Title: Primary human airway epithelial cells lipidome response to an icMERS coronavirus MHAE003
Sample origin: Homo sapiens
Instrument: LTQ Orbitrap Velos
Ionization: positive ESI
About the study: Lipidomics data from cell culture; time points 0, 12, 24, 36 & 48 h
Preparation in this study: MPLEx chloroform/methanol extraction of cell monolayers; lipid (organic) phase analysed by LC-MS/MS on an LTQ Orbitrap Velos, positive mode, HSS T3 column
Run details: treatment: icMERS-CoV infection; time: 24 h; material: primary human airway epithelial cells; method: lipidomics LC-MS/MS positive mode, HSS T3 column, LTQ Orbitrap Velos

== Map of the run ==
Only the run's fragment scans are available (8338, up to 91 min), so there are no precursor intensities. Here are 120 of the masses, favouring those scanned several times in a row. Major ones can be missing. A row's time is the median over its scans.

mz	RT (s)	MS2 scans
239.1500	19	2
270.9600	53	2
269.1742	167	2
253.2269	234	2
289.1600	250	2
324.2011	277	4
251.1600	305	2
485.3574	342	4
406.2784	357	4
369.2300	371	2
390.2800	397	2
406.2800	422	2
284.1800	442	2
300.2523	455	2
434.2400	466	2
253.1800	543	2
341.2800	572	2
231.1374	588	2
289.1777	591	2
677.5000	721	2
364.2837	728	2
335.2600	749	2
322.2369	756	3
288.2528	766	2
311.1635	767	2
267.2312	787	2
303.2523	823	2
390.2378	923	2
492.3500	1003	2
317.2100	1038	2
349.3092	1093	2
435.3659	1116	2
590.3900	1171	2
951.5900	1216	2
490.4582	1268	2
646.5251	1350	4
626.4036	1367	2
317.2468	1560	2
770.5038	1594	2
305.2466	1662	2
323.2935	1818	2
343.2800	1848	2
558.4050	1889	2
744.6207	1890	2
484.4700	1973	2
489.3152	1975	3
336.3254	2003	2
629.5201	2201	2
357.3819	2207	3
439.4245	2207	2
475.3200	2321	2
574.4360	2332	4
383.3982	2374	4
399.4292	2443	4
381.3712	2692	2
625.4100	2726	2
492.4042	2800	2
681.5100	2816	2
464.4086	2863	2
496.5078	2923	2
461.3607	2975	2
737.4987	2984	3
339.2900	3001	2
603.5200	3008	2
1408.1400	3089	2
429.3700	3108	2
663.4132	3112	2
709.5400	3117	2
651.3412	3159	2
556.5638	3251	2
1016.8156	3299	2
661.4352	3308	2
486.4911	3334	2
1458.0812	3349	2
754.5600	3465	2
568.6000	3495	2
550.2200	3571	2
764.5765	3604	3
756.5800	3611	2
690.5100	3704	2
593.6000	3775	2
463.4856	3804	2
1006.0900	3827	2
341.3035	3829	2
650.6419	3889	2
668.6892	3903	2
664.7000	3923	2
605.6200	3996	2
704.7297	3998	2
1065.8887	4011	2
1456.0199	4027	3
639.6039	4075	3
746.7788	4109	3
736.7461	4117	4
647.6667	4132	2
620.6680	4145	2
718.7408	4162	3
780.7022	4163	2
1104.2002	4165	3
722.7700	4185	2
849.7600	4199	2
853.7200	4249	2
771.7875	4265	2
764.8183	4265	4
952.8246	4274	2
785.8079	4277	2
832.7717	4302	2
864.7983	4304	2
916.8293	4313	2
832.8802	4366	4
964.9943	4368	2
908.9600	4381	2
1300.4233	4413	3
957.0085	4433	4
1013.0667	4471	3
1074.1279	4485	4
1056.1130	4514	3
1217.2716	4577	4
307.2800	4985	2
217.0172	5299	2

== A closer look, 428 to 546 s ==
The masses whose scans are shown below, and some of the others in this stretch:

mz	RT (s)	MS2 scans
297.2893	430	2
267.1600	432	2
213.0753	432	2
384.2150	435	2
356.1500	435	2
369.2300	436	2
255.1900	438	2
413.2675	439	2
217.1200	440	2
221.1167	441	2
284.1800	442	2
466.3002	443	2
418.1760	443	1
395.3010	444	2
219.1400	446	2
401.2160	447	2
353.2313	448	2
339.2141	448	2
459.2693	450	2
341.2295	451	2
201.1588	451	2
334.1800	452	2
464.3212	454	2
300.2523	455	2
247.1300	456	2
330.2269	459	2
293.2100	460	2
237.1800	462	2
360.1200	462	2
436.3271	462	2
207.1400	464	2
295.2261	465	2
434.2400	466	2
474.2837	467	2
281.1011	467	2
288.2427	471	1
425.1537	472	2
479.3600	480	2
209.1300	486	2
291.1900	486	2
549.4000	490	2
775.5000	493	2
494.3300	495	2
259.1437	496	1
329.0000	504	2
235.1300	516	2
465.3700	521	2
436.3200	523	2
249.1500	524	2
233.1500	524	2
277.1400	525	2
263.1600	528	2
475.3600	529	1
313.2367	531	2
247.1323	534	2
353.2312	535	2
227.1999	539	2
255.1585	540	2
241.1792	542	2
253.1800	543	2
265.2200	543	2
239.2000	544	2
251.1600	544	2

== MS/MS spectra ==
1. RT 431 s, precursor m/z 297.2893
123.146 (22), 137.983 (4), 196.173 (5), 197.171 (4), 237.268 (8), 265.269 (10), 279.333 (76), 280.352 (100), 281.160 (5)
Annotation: Ion formula C18H37N2O+; adduct and structure open. This scan alone may not settle the call. Some main peaks are unassigned, so the spectrum may be mixed.

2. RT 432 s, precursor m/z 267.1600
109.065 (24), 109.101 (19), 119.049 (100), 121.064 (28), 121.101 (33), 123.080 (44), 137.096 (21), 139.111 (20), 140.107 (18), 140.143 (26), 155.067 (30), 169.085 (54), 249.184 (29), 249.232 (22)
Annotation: Tentative composition C15H23O4+. Estimated probability 0.66.
Fragment ions:
169.085: C9H13O3+ (loss of C6H10O)
139.111: C9H15O+
137.096: C9H13O+
123.080: C8H11O+
121.101: C9H13+
121.064: C8H9O+
119.049: C8H7O+
109.101: C8H13+
109.065: C7H9O+

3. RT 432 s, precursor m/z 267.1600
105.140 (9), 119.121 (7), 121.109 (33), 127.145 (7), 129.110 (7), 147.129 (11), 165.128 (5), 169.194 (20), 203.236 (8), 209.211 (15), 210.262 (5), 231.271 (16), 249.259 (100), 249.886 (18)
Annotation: Small ions: 169.194 C12H25+, 165.128 C11H17O+. No confident formula. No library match.

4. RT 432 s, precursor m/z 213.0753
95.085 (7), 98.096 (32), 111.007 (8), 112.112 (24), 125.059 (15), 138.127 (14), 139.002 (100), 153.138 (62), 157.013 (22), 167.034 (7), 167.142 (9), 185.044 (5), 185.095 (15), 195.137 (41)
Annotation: Tentative composition C10H13O5+. This spectrum alone may not be enough to confirm it.

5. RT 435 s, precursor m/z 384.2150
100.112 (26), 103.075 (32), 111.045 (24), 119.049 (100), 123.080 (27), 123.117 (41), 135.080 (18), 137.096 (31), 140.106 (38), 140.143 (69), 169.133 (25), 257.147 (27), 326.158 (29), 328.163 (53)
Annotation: Small ions: 140.143 C9H18N+, 123.117 C9H15+, 111.045 C6H7O2+, 100.112 C6H14N+. No confident formula. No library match.

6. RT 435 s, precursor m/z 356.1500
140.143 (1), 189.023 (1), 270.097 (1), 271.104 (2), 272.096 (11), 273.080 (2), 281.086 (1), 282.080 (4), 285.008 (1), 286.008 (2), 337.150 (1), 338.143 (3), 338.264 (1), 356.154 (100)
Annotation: Small ions: 140.143 C9H18N+. Candidate ion formulas, none certain: C17H26NO5S+ 0.12. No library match.

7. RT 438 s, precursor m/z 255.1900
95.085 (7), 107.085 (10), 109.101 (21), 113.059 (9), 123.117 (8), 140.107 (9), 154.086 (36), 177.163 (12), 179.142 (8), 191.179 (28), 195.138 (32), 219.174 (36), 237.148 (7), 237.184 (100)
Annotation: Small ions: 123.117 C9H15+, 109.101 C8H13+, 107.085 C8H11+, 95.085 C7H11+. No confident formula. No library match.

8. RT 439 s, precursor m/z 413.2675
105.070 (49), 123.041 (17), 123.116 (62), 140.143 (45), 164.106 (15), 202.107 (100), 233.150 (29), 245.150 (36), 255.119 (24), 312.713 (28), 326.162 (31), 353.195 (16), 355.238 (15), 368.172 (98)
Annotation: Small ions: 140.143 C9H18N+, 123.116 C9H15+, 105.070 C8H9+. No confident formula. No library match.

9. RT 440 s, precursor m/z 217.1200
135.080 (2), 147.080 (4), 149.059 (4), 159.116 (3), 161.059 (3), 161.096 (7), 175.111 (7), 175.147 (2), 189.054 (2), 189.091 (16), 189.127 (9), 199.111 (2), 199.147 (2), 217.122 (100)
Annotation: Likely formula C14H16O2 ([M+H]+, ion C14H17O2+). Estimated probability 0.76.
Fragment ions:
217.122: C14H17O2+ precursor
199.111: C14H15O+ (loss of H2O)
189.127: C13H17O+ (loss of CO)
189.091: C12H13O2+ (loss of C2H4)
175.111: C12H15O+ (loss of C2H2O)
161.096: C11H13O+ (loss of C3H4O)
161.059: C10H9O2+ (loss of C4H8)
159.116: C12H15+ (loss of C2H2O2)
149.059: C9H9O2+ (loss of C5H8)
147.080: C10H11O+ (loss of C4H6O)
135.080: C9H11O+ (loss of C5H6O)

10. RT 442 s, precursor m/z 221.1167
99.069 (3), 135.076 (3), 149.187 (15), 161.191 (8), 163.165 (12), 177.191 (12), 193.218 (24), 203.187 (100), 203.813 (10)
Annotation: Ion formula C13H17O3+; adduct and structure open. This scan alone may not settle the call. Some main peaks are unassigned, so the spectrum may be mixed.

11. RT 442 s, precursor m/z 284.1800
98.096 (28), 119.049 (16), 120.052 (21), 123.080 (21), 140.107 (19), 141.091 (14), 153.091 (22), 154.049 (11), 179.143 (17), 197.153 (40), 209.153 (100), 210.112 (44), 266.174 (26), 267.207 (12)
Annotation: Small ions: 98.096 C6H12N+. No confident formula. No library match.

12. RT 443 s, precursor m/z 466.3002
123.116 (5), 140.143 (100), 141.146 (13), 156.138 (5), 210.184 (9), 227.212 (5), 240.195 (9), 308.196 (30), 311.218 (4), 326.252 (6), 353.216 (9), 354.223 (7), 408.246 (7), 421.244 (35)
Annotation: Neutral losses: C2H7N to 421.244. Small ions: 140.143 C9H18N+. No confident formula. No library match.

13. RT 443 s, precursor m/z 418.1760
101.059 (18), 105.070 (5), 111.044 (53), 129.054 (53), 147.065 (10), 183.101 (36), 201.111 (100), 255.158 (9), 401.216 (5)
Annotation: Candidate ion formulas, none certain: C22H29NO5P+ 0.49. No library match.

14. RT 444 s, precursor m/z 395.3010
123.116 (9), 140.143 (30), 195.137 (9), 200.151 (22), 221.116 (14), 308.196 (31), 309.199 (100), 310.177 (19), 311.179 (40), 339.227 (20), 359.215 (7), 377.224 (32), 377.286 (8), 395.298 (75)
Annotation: Small ions: 140.143 C9H18N+, 123.116 C9H15+. No confident formula. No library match.

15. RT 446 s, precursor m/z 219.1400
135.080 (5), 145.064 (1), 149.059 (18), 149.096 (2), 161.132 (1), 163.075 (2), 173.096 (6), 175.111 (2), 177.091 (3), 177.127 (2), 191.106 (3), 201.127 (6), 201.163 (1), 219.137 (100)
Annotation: Likely formula C14H18O2 ([M+H]+, ion C14H19O2+). Estimated probability 0.75.
Fragment ions:
219.137: C14H19O2+ precursor
201.127: C14H17O+ (loss of H2O)
191.106: C12H15O2+ (loss of C2H4)
177.127: C12H17O+ (loss of C2H2O)
177.091: C11H13O2+ (loss of C3H6)
175.111: C12H15O+ (loss of C2H4O)
173.096: C12H13O+ (loss of C2H6O)
163.075: C10H11O2+ (loss of C4H8)
161.132: C12H17+ (loss of C2H2O2)
149.096: C10H13O+ (loss of C4H6O)
149.059: C9H9O2+ (loss of C5H10)
145.064: C10H9O+ (loss of C4H10O)
135.080: C9H11O+ (loss of C5H8O)

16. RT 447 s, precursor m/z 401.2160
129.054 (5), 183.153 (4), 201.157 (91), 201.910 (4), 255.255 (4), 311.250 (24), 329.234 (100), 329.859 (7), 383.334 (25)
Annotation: Ion formula C20H33O8+; adduct and structure open. This scan alone may not settle the call. Some main peaks are unassigned, so the spectrum may be mixed.

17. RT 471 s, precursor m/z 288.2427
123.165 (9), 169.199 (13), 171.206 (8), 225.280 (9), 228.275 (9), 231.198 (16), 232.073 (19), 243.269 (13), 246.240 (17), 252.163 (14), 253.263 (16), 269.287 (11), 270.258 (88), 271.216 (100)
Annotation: Tentative composition C18H30N3+.

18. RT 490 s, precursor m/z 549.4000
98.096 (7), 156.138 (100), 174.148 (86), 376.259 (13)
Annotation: Small ions: 98.096 C6H12N+. Candidate ion formulas, none certain: C28H58N2O6P+ 0.08. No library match.

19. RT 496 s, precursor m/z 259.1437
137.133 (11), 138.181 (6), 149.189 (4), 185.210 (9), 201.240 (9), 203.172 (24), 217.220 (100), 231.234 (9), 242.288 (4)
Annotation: Tentative composition C15H19N2O2+. This scan alone may not settle the call. Some main peaks are unassigned, so the spectrum may be mixed.

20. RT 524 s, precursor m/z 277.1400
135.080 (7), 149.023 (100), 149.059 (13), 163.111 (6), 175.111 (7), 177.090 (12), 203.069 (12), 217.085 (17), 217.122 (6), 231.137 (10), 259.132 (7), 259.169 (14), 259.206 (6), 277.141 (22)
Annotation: Likely formula C16H20O4 ([M+H]+, ion C16H21O4+). Estimated probability 0.75.
Fragment ions:
277.141: C16H21O4+ precursor
259.132: C16H19O3+ (loss of H2O)
231.137: C15H19O2+ (loss of CH2O2)
217.122: C14H17O2+ (loss of C2H4O2)
217.085: C13H13O3+ (loss of C3H8O)
203.069: C12H11O3+ (loss of C4H10O)
177.090: C11H13O2+
175.111: C12H15O+
163.111: C11H15O+
149.059: C9H9O2+
149.023: C8H5O3+
135.080: C9H11O+

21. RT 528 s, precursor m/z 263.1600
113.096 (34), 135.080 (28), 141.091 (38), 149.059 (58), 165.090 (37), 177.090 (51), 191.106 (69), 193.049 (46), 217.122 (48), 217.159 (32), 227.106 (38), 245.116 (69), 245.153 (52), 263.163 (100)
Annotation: No confident formula. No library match.

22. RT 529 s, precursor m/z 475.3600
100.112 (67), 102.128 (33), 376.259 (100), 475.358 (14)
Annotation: Small ions: 102.128 C6H16N+, 100.112 C6H14N+. No confident formula. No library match.

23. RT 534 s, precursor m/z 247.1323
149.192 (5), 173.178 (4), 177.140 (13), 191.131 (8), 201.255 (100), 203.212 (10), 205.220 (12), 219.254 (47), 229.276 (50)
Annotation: Ion formula C15H19O3+; adduct and structure open. This scan alone may not settle the call. Some main peaks are unassigned, so the spectrum may be mixed.

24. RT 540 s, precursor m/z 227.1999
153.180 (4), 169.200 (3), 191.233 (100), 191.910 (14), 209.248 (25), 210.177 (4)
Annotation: Ion formula C14H27O2+; adduct and structure open. This scan alone may not settle the call. Some main peaks are unassigned, so the spectrum may be mixed.

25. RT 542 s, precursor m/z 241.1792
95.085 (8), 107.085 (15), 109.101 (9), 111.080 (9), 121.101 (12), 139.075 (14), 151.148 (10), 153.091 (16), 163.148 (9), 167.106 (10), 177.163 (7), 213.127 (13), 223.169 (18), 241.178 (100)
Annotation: Ion formula C14H25O3+; adduct and structure open. Estimated probability 1.00.
Fragment ions:
241.178: C14H25O3+ precursor
223.169: C14H23O2+ (loss of H2O)
177.163: C13H21+ (loss of CH2O2 + H2O)
167.106: C10H15O2+ (loss of C4H10O)
163.148: C12H19+ (loss of C2H6O3)
153.091: C9H13O2+ (loss of C5H12O)
151.148: C11H19+ (loss of C3H6O3)
139.075: C8H11O2+
121.101: C9H13+
111.080: C7H11O+
109.101: C8H13+
107.085: C8H11+
95.085: C7H11+

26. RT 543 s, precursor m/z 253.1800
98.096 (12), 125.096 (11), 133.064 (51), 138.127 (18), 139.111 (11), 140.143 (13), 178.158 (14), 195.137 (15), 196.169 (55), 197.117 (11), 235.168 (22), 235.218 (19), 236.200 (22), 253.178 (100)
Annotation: Tentative composition C15H25O3+. This spectrum alone may not be enough to confirm it. Estimated probability 0.54.
Fragment ions:
253.178: C15H25O3+ precursor
235.168: C15H23O2+ (loss of H2O)
197.117: C11H17O3+ (loss of C4H8)
195.137: C12H19O2+ (loss of C3H6O)
139.111: C9H15O+
133.064: C9H9O+
125.096: C8H13O+

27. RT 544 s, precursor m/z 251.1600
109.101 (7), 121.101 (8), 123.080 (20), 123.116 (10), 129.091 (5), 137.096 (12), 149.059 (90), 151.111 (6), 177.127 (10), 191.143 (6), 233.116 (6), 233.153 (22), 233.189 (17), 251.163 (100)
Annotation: Small ions: 123.116 C9H15+, 109.101 C8H13+. No confident formula. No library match.

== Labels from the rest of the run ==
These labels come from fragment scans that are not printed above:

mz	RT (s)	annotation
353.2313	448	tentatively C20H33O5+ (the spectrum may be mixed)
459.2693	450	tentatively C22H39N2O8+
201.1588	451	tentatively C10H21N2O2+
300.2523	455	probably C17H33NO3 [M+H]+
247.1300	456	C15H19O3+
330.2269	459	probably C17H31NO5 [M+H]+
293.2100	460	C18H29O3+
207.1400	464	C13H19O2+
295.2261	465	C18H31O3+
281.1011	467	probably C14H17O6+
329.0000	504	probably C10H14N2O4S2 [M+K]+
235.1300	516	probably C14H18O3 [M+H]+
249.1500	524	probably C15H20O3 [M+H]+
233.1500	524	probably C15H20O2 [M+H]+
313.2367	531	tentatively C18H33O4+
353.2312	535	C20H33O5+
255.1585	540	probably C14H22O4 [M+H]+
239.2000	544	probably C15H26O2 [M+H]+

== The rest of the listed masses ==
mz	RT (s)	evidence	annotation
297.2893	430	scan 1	probably C18H37N2O+ (the spectrum may be mixed)
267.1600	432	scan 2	tentatively C15H23O4+
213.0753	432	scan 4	tentatively C10H13O5+
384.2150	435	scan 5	unassigned
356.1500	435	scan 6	unassigned
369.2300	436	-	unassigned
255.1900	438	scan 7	unassigned
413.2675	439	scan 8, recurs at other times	unassigned (perhaps background, or a peak's tail)
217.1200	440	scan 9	probably C14H16O2 [M+H]+
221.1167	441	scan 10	probably C13H17O3+ (the spectrum may be mixed)
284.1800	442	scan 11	unassigned
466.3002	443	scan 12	unassigned
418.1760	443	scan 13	unassigned
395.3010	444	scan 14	unassigned
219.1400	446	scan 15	probably C14H18O2 [M+H]+
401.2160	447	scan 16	probably C20H33O8+ (the spectrum may be mixed)
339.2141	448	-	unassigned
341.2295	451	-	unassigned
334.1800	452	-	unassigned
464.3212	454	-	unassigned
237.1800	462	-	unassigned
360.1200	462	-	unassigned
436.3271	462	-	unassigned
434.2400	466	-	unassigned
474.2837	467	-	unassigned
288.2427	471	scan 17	tentatively C18H30N3+
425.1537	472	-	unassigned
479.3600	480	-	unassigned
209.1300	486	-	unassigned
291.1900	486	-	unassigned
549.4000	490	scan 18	unassigned
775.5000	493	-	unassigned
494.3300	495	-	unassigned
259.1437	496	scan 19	tentatively C15H19N2O2+ (the spectrum may be mixed)
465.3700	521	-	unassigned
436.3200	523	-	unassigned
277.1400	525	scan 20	probably C16H20O4 [M+H]+
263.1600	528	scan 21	unassigned
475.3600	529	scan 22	unassigned
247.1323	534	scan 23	probably C15H19O3+ (the spectrum may be mixed)
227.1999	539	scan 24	probably C14H27O2+ (the spectrum may be mixed)
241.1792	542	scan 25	C14H25O3+
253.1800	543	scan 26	tentatively C15H25O3+
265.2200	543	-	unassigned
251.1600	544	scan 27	unassigned